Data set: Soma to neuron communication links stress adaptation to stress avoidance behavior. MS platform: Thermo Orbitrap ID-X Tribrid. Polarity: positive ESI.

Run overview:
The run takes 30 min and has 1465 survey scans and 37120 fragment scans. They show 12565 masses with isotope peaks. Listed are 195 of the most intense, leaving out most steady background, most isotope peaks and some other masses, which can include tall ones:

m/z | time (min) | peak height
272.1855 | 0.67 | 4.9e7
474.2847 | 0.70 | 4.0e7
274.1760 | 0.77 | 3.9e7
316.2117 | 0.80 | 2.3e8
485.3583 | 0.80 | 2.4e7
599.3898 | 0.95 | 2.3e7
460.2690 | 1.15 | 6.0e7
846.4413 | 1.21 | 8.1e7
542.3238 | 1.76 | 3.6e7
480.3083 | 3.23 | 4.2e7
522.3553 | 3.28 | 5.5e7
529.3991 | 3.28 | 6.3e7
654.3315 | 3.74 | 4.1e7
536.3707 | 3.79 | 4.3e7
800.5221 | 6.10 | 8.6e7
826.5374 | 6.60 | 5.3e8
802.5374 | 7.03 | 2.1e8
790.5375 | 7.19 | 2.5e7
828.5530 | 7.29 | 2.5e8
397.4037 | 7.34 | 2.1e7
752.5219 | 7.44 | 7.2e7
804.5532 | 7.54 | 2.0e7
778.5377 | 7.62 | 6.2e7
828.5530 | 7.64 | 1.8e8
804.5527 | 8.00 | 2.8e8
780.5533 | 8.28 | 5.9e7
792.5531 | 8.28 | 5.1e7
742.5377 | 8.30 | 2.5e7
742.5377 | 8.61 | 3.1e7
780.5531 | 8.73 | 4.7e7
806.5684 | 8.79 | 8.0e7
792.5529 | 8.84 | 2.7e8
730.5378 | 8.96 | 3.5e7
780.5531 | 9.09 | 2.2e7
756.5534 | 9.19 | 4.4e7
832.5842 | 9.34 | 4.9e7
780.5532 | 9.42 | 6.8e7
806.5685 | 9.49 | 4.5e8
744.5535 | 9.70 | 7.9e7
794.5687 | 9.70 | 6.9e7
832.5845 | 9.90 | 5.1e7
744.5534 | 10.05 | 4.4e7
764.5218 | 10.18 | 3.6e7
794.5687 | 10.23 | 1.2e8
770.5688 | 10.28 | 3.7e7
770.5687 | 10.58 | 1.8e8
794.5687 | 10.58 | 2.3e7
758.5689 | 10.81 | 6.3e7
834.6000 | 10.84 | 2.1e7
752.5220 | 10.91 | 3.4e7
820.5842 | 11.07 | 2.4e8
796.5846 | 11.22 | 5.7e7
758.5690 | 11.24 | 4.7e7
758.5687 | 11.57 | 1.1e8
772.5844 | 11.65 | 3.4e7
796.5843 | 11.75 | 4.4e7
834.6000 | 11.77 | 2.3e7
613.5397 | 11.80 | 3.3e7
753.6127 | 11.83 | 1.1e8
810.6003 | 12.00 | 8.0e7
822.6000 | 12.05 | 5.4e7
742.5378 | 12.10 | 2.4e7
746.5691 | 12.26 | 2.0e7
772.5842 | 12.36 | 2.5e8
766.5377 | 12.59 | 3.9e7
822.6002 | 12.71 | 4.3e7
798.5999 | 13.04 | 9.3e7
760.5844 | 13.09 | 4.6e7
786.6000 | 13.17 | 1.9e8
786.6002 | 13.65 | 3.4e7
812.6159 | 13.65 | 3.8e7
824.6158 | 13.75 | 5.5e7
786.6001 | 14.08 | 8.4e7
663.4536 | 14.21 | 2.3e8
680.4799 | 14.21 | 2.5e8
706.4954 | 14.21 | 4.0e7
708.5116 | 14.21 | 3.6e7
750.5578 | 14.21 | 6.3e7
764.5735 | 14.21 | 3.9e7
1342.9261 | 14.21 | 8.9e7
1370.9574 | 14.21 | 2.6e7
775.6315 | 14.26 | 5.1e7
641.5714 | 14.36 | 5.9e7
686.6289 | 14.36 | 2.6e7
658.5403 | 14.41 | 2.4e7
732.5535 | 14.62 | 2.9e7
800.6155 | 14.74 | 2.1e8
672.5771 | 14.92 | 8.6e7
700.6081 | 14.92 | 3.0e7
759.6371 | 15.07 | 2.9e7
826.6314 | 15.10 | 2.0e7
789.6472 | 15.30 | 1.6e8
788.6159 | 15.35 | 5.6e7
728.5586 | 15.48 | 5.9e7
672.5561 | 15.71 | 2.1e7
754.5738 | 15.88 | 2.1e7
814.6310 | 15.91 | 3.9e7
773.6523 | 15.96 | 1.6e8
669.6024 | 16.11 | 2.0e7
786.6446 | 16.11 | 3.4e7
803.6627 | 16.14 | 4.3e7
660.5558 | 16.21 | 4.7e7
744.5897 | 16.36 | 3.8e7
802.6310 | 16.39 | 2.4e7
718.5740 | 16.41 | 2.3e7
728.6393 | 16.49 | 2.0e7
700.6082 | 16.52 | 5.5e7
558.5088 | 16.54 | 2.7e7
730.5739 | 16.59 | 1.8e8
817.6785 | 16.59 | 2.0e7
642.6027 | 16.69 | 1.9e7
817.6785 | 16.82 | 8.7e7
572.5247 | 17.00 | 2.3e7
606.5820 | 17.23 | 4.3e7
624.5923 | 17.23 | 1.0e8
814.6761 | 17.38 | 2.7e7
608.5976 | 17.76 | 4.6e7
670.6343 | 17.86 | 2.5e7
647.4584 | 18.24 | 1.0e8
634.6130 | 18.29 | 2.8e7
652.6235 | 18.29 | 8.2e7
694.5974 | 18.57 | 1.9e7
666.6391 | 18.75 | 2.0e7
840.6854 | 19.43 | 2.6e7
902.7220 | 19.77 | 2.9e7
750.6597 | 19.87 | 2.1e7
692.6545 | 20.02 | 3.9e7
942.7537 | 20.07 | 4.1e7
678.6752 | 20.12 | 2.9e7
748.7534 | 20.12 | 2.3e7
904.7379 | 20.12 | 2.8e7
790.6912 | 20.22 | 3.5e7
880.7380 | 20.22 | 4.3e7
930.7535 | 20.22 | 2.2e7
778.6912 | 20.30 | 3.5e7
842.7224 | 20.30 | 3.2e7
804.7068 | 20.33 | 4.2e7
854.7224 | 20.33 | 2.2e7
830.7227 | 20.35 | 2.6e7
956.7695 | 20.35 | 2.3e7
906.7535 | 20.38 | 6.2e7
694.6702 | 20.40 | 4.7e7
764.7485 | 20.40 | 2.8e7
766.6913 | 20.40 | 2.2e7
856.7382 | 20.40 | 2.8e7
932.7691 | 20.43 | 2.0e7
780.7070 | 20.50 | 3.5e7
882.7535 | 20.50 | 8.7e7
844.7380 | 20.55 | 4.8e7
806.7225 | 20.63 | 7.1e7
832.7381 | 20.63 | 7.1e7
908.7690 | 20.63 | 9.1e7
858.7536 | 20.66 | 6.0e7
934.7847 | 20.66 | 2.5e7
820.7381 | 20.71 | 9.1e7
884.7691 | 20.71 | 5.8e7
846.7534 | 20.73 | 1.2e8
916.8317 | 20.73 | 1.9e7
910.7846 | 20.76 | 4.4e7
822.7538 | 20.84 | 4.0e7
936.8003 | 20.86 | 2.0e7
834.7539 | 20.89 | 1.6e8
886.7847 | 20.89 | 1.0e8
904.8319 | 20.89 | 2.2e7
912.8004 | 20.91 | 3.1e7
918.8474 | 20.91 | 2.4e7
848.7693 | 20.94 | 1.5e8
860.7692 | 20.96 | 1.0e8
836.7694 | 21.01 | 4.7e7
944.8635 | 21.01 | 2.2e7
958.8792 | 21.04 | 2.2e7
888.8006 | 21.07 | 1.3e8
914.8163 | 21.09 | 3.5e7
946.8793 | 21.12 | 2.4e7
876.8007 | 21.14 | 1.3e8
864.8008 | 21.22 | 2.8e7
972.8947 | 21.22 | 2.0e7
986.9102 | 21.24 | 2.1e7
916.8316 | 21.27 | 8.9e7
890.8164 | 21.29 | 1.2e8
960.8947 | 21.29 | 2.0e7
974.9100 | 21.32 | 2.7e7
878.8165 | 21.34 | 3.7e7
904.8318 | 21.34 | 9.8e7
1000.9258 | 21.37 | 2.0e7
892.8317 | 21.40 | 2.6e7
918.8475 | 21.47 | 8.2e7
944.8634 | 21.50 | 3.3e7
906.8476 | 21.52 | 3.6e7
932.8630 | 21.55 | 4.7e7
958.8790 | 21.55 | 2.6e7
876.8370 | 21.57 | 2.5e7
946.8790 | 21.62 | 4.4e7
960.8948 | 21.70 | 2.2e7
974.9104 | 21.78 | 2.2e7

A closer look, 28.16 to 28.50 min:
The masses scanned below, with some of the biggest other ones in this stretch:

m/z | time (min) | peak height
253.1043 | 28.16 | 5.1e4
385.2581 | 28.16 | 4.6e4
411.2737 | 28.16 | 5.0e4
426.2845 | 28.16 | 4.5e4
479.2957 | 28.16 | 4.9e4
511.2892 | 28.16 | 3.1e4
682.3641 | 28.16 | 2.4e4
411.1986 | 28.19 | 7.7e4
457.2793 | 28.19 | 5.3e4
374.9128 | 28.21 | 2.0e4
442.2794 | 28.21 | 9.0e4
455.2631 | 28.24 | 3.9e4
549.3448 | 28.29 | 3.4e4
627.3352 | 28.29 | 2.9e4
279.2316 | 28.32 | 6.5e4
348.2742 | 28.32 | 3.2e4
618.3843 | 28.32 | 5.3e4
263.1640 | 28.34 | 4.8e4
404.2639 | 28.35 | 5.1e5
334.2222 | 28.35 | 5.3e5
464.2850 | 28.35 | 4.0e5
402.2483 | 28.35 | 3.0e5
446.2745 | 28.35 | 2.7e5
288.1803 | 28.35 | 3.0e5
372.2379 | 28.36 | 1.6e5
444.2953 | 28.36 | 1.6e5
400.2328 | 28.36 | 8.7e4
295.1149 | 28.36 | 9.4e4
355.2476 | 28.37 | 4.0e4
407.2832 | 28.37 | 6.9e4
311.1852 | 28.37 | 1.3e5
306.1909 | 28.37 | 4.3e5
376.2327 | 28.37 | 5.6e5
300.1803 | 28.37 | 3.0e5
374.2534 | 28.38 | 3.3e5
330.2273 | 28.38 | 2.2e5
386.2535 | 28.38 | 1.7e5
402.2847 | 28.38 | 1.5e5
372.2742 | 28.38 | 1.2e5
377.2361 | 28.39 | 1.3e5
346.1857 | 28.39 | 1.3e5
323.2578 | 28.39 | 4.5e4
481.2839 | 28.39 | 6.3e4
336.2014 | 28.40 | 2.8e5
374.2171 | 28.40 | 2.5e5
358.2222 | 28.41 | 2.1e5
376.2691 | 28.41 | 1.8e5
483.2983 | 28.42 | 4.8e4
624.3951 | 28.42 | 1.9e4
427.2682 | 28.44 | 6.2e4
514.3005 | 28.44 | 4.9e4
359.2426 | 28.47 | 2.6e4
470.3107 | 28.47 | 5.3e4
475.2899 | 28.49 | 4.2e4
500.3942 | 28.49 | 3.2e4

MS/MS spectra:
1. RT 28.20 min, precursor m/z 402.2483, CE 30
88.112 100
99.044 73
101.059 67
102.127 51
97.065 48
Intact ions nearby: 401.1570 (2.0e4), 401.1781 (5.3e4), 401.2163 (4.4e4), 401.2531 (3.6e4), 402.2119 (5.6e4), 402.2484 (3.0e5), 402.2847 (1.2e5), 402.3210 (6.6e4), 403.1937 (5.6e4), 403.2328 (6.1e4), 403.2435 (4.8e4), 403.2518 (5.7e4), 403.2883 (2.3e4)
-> Tentative composition C20H36NO7+. This scan alone may not settle the call. (p = 0.74).
Fragment ions:
88.112: C5H14N+
97.065: C6H9O+
99.044: C5H7O2+
101.059: C5H9O2+
102.127: C6H16N+

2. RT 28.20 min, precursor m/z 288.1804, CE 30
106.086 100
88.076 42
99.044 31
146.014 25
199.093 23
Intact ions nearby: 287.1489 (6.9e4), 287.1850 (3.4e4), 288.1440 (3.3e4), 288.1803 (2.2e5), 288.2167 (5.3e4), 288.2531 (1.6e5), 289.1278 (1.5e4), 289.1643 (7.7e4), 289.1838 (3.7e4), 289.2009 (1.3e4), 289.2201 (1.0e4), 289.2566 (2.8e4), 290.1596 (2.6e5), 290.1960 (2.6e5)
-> Tentative composition C14H26NO5+. (p = 0.79) The spectrum may be mixed.
Fragment ions:
88.076: C4H10NO+
99.044: C5H7O2+ (loss of C9H19NO3)
106.086: C4H12NO2+ (loss of C10H14O3)

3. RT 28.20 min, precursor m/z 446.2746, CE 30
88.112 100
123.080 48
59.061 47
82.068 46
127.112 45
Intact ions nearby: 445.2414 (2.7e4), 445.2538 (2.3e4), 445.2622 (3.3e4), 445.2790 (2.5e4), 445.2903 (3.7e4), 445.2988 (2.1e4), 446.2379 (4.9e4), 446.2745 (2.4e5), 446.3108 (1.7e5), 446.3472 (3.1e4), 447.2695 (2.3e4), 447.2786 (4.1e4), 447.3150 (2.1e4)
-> Tentative composition C22H40NO8+. This scan alone may not settle the call. (p = 0.81) The spectrum may be mixed.
Fragment ions:
88.112: C5H14N+
123.080: C8H11O+
127.112: C8H15O+

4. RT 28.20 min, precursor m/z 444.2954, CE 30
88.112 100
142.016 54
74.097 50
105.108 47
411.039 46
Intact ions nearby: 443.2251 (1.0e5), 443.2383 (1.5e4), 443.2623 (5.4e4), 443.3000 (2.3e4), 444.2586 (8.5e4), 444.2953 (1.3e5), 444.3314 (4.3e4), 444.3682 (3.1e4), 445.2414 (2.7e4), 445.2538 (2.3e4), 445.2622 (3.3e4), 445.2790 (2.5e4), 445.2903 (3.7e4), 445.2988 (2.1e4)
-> Tentative composition C23H42NO7+. This scan alone may not settle the call. (p = 0.83) The spectrum may be mixed.
Fragment ions:
74.097: C4H12N+
88.112: C5H14N+

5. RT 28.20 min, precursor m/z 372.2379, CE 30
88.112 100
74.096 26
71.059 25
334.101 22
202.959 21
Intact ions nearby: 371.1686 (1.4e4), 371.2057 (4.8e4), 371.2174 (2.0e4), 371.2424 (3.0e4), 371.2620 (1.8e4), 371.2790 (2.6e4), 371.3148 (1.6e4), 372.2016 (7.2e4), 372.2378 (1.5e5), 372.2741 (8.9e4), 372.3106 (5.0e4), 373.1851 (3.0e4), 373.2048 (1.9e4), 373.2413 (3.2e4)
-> Tentative composition C19H34NO6+. (p = 0.79) The spectrum may be mixed.
Fragment ions:
74.096: C4H12N+
88.112: C5H14N+

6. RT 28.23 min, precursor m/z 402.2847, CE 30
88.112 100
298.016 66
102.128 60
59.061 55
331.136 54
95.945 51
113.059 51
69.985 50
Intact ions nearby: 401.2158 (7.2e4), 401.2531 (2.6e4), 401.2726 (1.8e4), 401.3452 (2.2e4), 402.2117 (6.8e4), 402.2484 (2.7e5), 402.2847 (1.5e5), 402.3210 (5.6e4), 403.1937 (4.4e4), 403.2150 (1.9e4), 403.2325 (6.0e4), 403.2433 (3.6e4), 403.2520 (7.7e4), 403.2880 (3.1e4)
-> Tentative composition C21H40NO6+. Some main peaks are unassigned, so the spectrum may be mixed. The spectrum may be mixed.

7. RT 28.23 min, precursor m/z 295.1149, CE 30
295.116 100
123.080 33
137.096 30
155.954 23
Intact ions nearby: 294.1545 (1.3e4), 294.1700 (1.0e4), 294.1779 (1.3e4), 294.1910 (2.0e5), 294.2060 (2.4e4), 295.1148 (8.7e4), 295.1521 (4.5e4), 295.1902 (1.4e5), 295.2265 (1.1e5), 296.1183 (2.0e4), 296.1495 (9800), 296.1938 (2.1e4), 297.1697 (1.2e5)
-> Likely formula C13H20O6 ([M+Na]+, ion C13H20NaO6+). Another ion of the same compound would help confirm this. (p = 0.86) The spectrum may be mixed.
Fragment ions:
123.080: C8H11O+ (loss of C5H9NaO5)
137.096: C9H13O+ (loss of C4H7NaO5)
295.116: C13H20NaO6+ (precursor)

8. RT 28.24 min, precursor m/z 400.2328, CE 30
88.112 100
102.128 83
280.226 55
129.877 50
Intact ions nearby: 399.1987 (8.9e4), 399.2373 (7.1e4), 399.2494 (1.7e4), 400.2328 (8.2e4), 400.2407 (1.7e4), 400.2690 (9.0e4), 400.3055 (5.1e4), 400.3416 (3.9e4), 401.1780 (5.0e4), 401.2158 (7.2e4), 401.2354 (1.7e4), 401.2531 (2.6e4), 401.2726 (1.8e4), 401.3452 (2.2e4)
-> The ion is C20H34NO7+. (p = 0.95).
Structure candidates for C20H33NO7 [M+H]+, most likely first:
0.37 candoxatrilat, COCCOCC(CC1(C(=O)NC2CCC(C(=O)O)CC2)CCCC1)C(=O)O
0.63 other
Fragment ions:
88.112: C5H14N+
102.128: C6H16N+
280.226: C17H30NO2+ (loss of C3H4O5)

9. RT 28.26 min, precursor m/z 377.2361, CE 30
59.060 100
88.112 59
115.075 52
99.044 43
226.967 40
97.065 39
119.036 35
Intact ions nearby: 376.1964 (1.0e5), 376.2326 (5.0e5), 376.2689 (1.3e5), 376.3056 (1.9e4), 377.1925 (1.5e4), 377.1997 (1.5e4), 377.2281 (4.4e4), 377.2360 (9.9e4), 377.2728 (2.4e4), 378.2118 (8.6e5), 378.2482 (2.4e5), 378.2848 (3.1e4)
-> Tentative composition C18H34NO7+. The selected precursor is its M+1 isotope peak. (p = 0.83) The spectrum may be mixed.

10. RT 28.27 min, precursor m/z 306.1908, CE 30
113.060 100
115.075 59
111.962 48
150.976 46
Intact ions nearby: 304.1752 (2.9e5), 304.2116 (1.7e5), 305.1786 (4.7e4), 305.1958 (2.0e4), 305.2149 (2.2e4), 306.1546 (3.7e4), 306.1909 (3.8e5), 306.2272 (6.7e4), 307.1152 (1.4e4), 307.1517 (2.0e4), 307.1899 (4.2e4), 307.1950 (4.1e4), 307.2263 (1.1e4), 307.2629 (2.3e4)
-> The ion is C14H28NO6+. (p = 0.93).
Fragment ions:
113.060: C6H9O2+ (loss of C8H19NO4)
115.075: C6H11O2+ (loss of C8H17NO4)

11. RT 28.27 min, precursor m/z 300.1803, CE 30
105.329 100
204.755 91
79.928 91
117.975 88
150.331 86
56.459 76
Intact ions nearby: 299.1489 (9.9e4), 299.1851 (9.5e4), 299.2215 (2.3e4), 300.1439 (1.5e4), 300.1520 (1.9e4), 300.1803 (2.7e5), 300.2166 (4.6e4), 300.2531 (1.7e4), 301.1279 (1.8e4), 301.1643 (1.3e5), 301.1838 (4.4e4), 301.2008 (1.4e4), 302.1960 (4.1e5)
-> Tentative composition C15H26NO5+. This scan alone may not settle the call. Some main peaks are unassigned, so the spectrum may be mixed.

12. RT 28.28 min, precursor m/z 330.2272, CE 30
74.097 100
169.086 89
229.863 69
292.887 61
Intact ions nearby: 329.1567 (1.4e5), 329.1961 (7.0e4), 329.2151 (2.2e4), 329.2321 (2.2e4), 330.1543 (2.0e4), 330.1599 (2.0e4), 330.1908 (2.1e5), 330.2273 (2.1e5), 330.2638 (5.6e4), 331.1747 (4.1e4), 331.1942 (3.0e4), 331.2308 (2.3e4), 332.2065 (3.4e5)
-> Tentative composition C17H32NO5+. (p = 0.64) The spectrum may be mixed.
Fragment ions:
74.097: C4H12N+
169.086: C9H13O3+ (loss of C8H19NO2)

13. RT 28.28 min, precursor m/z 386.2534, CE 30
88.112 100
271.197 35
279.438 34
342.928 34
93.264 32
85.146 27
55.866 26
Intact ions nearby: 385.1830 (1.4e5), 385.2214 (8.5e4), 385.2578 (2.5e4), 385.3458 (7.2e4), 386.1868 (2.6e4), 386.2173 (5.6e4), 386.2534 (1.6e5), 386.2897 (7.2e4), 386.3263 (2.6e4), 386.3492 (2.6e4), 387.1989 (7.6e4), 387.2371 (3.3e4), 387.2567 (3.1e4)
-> Tentative composition C20H36NO6+. Some main peaks are unassigned, so the spectrum may be mixed. The spectrum may be mixed.

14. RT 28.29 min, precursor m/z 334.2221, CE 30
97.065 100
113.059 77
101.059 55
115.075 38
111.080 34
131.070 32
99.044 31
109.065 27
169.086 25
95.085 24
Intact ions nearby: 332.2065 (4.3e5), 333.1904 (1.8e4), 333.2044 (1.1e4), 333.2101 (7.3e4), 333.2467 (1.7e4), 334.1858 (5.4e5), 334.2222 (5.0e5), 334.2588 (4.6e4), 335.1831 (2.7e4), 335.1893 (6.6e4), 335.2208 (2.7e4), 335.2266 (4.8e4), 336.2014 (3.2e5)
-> Likely formula C16H28O6 ([M+NH4]+, ion C16H32NO6+). (p = 0.88) The spectrum may be mixed.
Fragment ions:
95.085: C7H11+
97.065: C6H9O+
99.044: C5H7O2+
101.059: C5H9O2+
109.065: C7H9O+
111.080: C7H11O+
113.059: C6H9O2+
115.075: C6H11O2+
131.070: C6H11O3+
169.086: C9H13O3+

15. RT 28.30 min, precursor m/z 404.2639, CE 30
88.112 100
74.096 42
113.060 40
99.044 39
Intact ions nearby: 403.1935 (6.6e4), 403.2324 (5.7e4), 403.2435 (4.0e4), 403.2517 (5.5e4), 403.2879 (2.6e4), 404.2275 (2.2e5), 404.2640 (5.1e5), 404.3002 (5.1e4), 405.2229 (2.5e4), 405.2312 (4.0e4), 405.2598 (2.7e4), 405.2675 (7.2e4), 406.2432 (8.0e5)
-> Tentative composition C20H38NO7+. This scan alone may not settle the call. (p = 0.83).
Fragment ions:
74.096: C4H12N+
88.112: C5H14N+
99.044: C5H7O2+
113.060: C6H9O2+

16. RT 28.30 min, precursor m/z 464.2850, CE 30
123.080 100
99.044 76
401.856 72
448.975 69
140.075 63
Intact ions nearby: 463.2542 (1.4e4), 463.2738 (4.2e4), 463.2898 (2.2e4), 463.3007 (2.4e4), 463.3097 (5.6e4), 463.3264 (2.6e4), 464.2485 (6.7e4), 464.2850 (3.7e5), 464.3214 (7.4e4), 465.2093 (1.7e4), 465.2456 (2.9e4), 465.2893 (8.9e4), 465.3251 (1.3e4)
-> Tentative composition C22H42NO9+. Another ion of the same compound would help confirm this. Some main peaks are unassigned, so the spectrum may be mixed.

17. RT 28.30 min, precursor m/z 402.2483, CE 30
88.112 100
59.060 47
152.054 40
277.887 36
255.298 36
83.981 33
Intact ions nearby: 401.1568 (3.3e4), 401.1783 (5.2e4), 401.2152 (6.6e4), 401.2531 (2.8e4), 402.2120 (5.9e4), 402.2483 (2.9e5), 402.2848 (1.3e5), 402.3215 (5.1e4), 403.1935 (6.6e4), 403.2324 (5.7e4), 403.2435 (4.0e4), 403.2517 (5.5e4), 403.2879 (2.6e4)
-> Tentative composition C20H36NO7+. This scan alone may not settle the call. Some main peaks are unassigned, so the spectrum may be mixed. The spectrum may be mixed.

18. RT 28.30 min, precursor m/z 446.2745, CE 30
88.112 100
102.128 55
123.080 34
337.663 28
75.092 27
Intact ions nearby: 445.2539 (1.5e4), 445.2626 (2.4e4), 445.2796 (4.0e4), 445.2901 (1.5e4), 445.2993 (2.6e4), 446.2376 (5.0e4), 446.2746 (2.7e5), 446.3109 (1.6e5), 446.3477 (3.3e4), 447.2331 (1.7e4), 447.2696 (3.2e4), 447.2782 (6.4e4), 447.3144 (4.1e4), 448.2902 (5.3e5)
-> Tentative composition C22H40NO8+. This scan alone may not settle the call. (p = 0.83).
Fragment ions:
88.112: C5H14N+
102.128: C6H16N+
123.080: C8H11O+

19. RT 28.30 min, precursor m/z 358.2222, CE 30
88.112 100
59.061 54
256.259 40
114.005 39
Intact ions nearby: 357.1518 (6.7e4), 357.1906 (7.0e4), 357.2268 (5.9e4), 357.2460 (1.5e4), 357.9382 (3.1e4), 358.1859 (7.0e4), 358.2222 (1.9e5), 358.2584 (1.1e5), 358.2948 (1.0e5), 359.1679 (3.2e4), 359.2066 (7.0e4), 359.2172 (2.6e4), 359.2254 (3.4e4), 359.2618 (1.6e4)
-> Tentative composition C18H32NO6+. This scan alone may not settle the call. Some main peaks are unassigned, so the spectrum may be mixed. The spectrum may be mixed.

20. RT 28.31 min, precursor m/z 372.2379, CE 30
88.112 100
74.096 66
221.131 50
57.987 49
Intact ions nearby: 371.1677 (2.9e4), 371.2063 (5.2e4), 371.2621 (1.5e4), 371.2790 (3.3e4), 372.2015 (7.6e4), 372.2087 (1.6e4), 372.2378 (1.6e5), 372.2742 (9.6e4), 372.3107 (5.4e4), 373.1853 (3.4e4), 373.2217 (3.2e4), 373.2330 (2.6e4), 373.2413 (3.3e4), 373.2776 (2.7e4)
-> Tentative composition C19H34NO6+. This scan alone may not settle the call. (p = 0.88) The spectrum may be mixed.
Fragment ions:
74.096: C4H12N+
88.112: C5H14N+

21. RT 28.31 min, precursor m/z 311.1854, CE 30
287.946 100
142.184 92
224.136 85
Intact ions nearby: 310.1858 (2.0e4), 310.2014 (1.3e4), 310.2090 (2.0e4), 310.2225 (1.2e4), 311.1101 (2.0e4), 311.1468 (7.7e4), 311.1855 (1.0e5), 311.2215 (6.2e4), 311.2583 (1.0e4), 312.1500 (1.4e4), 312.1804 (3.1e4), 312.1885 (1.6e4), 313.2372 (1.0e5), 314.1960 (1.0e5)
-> Tentative composition C17H27O5+. Another ion of the same compound would help confirm this. Some main peaks are unassigned, so the spectrum may be mixed. The spectrum may be mixed.

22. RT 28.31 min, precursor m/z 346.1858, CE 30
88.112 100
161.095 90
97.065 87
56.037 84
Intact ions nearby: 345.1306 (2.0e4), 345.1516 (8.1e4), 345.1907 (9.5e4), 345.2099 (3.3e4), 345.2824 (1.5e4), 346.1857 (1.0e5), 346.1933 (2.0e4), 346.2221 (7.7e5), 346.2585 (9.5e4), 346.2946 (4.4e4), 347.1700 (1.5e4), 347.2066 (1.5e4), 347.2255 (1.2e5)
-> Tentative composition C16H28NO7+. This scan alone may not settle the call. (p = 0.86) The spectrum may be mixed.
Fragment ions:
88.112: C5H14N+
97.065: C6H9O+
161.095: C11H13O+

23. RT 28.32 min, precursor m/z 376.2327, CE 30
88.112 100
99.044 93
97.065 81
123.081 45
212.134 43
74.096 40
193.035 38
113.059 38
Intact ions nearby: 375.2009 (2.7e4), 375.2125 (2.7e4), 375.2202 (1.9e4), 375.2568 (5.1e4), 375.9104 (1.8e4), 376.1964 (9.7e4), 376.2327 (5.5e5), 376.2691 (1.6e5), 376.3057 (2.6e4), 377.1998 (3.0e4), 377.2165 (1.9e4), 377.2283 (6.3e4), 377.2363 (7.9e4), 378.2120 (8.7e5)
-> Tentative composition C18H34NO7+. (p = 0.67).
Fragment ions:
74.096: C4H12N+
88.112: C5H14N+
97.065: C6H9O+
99.044: C5H7O2+
113.059: C6H9O2+
123.081: C8H11O+

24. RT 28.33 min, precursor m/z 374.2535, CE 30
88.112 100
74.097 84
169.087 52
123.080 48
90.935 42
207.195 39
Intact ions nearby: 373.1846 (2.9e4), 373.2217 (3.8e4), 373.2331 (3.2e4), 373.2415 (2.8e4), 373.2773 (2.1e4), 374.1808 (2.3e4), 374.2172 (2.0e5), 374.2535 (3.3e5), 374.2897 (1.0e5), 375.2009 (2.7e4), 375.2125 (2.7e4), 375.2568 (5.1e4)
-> Tentative composition C19H36NO6+. This scan alone may not settle the call. (p = 0.88) The spectrum may be mixed.
Fragment ions:
74.097: C4H12N+
88.112: C5H14N+
123.080: C8H11O+

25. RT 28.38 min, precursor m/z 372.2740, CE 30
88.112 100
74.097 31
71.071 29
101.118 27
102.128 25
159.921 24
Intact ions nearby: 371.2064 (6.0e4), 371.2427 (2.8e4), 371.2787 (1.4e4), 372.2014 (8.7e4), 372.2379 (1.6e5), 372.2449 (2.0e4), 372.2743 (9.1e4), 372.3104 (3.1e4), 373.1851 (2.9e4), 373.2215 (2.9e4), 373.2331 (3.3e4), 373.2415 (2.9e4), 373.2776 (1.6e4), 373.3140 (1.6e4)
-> Tentative composition C20H38NO5+. (p = 0.85) The spectrum may be mixed.

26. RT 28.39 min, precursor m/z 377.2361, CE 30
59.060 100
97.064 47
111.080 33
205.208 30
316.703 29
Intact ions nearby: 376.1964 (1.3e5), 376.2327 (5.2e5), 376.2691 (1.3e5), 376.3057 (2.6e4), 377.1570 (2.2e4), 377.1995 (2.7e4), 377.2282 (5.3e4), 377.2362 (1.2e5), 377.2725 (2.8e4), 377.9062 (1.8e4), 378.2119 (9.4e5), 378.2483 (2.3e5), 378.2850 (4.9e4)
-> Tentative composition C18H34NO7+. The selected precursor is its M+1 isotope peak. The spectrum may be mixed.

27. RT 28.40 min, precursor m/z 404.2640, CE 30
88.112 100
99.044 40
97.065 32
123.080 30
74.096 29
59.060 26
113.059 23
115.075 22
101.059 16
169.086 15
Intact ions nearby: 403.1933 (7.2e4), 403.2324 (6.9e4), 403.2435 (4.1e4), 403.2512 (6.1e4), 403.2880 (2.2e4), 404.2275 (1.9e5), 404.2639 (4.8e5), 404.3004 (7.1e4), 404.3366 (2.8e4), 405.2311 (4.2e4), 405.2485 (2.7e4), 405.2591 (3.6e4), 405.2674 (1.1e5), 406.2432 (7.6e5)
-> Tentative composition C20H38NO7+. This scan alone may not settle the call. (p = 0.85).
Fragment ions:
74.096: C4H12N+
88.112: C5H14N+
97.065: C6H9O+
99.044: C5H7O2+
101.059: C5H9O2+
113.059: C6H9O2+
115.075: C6H11O2+
123.080: C8H11O+
169.086: C9H13O3+

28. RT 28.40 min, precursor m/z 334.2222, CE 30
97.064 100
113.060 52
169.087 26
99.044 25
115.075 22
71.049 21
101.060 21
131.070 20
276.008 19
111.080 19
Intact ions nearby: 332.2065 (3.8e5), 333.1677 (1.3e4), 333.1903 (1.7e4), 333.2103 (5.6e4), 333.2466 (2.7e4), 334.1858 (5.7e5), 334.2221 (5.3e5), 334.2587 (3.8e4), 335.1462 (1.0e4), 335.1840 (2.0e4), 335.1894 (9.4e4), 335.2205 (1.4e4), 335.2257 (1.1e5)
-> Likely formula C16H28O6 ([M+NH4]+, ion C16H32NO6+). (p = 0.74) The spectrum may be mixed.
Fragment ions:
71.049: C4H7O+
97.064: C6H9O+
99.044: C5H7O2+
101.060: C5H9O2+
111.080: C7H11O+
113.060: C6H9O2+
115.075: C6H11O2+
131.070: C6H11O3+

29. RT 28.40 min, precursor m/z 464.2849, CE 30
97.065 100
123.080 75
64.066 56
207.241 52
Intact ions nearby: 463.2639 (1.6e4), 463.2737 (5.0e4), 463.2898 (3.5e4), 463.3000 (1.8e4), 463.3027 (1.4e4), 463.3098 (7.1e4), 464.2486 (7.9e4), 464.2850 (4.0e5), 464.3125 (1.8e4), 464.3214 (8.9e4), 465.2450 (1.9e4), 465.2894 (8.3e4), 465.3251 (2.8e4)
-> Likely formula C22H38O9 ([M+NH4]+, ion C22H42NO9+). This scan alone may not settle the call. (p = 0.70).
Fragment ions:
97.065: C6H9O+
123.080: C8H11O+

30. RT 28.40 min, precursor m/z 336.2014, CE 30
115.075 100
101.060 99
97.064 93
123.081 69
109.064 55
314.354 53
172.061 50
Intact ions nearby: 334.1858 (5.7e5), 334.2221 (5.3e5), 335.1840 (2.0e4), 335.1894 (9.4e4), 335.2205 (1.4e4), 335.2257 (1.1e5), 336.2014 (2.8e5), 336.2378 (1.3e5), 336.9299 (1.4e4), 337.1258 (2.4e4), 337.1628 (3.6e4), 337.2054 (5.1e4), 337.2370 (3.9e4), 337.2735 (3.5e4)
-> The ion is C15H30NO7+. (p = 0.94).
Fragment ions:
97.064: C6H9O+
101.060: C5H9O2+
109.064: C7H9O+
115.075: C6H11O2+
123.081: C8H11O+

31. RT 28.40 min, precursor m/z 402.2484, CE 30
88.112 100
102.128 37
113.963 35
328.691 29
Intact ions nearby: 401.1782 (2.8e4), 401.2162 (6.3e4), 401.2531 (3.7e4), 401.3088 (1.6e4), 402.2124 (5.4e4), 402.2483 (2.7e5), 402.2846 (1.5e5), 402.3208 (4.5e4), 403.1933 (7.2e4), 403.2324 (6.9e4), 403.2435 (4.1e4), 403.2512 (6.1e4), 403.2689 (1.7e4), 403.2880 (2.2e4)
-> Tentative composition C20H36NO7+. This scan alone may not settle the call. (p = 0.74).
Fragment ions:
88.112: C5H14N+
102.128: C6H16N+

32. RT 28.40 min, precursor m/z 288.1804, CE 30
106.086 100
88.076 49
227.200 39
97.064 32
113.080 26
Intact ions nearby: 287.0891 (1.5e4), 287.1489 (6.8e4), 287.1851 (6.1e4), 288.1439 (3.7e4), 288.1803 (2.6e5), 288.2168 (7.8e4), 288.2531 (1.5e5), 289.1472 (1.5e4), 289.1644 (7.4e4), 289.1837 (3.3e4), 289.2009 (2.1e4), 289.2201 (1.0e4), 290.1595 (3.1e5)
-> Tentative composition C14H26NO5+. (p = 0.75) The spectrum may be mixed.
Fragment ions:
88.076: C4H10NO+
97.064: C6H9O+ (loss of C8H17NO4)
106.086: C4H12NO2+ (loss of C10H14O3)

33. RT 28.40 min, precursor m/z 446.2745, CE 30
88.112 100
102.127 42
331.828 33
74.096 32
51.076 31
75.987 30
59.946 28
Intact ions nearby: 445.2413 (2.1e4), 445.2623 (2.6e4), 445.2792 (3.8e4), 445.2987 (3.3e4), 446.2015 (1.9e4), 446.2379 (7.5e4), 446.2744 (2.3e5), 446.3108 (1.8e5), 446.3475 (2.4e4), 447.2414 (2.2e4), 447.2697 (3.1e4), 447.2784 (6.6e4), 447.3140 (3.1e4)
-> Tentative composition C22H40NO8+. This scan alone may not settle the call. (p = 0.83) The spectrum may be mixed.
Fragment ions:
74.096: C4H12N+
88.112: C5H14N+
102.127: C6H16N+

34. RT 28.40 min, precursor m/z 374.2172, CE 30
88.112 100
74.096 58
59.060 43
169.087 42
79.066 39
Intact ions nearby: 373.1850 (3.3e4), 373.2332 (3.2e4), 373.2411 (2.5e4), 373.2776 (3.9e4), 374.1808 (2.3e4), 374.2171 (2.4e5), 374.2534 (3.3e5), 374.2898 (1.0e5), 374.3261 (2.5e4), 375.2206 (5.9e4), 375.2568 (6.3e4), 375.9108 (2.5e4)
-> Tentative composition C18H32NO7+. This scan alone may not settle the call. (p = 0.84) The spectrum may be mixed.
Fragment ions:
74.096: C4H12N+
88.112: C5H14N+

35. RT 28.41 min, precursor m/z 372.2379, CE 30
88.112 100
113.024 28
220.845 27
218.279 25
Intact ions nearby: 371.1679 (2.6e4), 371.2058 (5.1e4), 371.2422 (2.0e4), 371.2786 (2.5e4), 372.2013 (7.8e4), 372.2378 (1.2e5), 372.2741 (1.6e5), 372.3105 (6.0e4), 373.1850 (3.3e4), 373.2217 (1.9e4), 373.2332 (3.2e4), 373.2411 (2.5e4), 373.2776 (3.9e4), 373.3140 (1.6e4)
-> Tentative composition C19H34NO6+. (p = 0.71) The spectrum may be mixed.
Fragment ions:
88.112: C5H14N+
113.024: C5H5O3+

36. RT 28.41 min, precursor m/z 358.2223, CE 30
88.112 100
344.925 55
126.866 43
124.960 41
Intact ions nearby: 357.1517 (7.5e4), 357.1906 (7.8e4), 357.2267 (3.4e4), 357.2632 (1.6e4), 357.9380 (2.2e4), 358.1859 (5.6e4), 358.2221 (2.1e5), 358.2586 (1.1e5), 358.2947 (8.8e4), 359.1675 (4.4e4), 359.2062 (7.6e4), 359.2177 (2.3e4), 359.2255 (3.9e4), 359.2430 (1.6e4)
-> Tentative composition C18H32NO6+. Some main peaks are unassigned, so the spectrum may be mixed. The spectrum may be mixed.

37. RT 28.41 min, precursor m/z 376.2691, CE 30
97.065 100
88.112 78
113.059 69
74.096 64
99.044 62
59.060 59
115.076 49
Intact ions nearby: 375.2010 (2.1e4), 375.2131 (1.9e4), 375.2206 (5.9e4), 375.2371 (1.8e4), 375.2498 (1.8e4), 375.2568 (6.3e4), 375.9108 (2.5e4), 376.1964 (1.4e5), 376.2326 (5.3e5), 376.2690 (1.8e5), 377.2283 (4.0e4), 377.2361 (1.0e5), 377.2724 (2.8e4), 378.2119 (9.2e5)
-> Tentative composition C19H38NO6+. This scan alone may not settle the call. (p = 0.72) The spectrum may be mixed.
Fragment ions:
74.096: C4H12N+
88.112: C5H14N+
97.065: C6H9O+
99.044: C5H7O2+
113.059: C6H9O2+

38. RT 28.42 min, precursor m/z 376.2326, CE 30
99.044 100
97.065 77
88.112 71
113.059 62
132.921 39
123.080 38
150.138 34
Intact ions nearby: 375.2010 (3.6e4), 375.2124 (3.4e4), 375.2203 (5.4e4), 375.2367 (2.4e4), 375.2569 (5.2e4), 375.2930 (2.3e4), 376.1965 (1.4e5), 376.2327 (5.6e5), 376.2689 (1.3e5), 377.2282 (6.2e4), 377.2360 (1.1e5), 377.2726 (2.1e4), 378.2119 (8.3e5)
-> Tentative composition C18H34NO7+. (p = 0.67).
Fragment ions:
88.112: C5H14N+
97.065: C6H9O+
99.044: C5H7O2+
113.059: C6H9O2+
123.080: C8H11O+

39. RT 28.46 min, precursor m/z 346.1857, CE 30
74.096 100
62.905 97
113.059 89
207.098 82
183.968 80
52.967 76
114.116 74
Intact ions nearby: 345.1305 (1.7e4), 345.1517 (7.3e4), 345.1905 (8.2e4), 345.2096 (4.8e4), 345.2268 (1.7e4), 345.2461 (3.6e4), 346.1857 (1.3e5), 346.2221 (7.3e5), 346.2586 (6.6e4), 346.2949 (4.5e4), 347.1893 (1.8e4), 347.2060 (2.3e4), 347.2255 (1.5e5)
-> Tentative composition C16H28NO7+. This scan alone may not settle the call. Some main peaks are unassigned, so the spectrum may be mixed. The spectrum may be mixed.

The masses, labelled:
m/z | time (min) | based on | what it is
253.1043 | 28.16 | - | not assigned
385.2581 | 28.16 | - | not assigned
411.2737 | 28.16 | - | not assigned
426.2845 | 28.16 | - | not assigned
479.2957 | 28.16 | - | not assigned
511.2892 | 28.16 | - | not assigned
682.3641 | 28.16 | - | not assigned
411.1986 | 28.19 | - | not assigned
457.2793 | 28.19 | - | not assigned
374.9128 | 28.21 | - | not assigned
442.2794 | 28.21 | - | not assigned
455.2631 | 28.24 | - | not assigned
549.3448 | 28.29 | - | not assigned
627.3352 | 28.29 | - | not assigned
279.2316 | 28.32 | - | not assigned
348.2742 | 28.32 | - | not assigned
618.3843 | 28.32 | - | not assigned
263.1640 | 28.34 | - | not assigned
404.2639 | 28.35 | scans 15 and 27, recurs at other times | tentatively C20H38NO7+ (perhaps background, or a peak's tail)
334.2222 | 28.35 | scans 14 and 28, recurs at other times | probably C16H28O6 [M+NH4]+ (the spectrum may be mixed) (perhaps background, or a peak's tail)
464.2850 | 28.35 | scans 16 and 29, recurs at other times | probably C22H38O9 [M+NH4]+ (perhaps background, or a peak's tail)
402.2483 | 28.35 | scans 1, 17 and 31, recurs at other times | tentatively C20H36NO7+ (perhaps background, or a peak's tail)
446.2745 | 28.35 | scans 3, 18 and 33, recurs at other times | tentatively C22H40NO8+ (the spectrum may be mixed) (perhaps background, or a peak's tail)
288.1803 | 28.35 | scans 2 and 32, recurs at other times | tentatively C14H26NO5+ (the spectrum may be mixed) (perhaps background, or a peak's tail)
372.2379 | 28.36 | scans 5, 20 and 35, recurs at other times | tentatively C19H34NO6+ (the spectrum may be mixed) (perhaps background, or a peak's tail)
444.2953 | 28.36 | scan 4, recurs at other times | tentatively C23H42NO7+ (the spectrum may be mixed) (perhaps background, or a peak's tail)
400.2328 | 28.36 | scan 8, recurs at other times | C20H34NO7+ (perhaps background, or a peak's tail)
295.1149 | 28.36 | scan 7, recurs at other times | probably C13H20O6 [M+Na]+ (the spectrum may be mixed) (perhaps background, or a peak's tail)
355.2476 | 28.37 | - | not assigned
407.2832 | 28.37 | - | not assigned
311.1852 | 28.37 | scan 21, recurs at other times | tentatively C17H27O5+ (the spectrum may be mixed) (perhaps background, or a peak's tail)
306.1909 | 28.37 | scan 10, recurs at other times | C14H28NO6+ (perhaps background, or a peak's tail)
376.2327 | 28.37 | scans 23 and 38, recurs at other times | tentatively C18H34NO7+ (perhaps background, or a peak's tail)
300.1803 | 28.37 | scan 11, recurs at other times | tentatively C15H26NO5+ (the spectrum may be mixed) (perhaps background, or a peak's tail)
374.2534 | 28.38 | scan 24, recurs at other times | tentatively C19H36NO6+ (the spectrum may be mixed) (perhaps background, or a peak's tail)
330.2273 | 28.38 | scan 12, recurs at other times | tentatively C17H32NO5+ (the spectrum may be mixed) (perhaps background, or a peak's tail)
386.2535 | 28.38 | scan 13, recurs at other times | tentatively C20H36NO6+ (the spectrum may be mixed) (perhaps background, or a peak's tail)
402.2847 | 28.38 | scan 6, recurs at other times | tentatively C21H40NO6+ (the spectrum may be mixed) (perhaps background, or a peak's tail)
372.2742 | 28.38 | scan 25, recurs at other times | tentatively C20H38NO5+ (the spectrum may be mixed) (perhaps background, or a peak's tail)
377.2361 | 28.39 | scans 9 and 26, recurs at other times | perhaps an isotope peak of C18H34NO7+ (perhaps background, or a peak's tail)
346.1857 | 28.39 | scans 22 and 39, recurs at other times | tentatively C16H28NO7+ (the spectrum may be mixed) (perhaps background, or a peak's tail)
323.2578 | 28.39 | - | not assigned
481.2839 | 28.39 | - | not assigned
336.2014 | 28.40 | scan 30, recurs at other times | C15H30NO7+ (perhaps background, or a peak's tail)
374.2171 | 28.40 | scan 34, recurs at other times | tentatively C18H32NO7+ (the spectrum may be mixed) (perhaps background, or a peak's tail)
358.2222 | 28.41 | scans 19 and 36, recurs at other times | tentatively C18H32NO6+ (the spectrum may be mixed) (perhaps background, or a peak's tail)
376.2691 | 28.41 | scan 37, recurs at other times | tentatively C19H38NO6+ (the spectrum may be mixed) (perhaps background, or a peak's tail)
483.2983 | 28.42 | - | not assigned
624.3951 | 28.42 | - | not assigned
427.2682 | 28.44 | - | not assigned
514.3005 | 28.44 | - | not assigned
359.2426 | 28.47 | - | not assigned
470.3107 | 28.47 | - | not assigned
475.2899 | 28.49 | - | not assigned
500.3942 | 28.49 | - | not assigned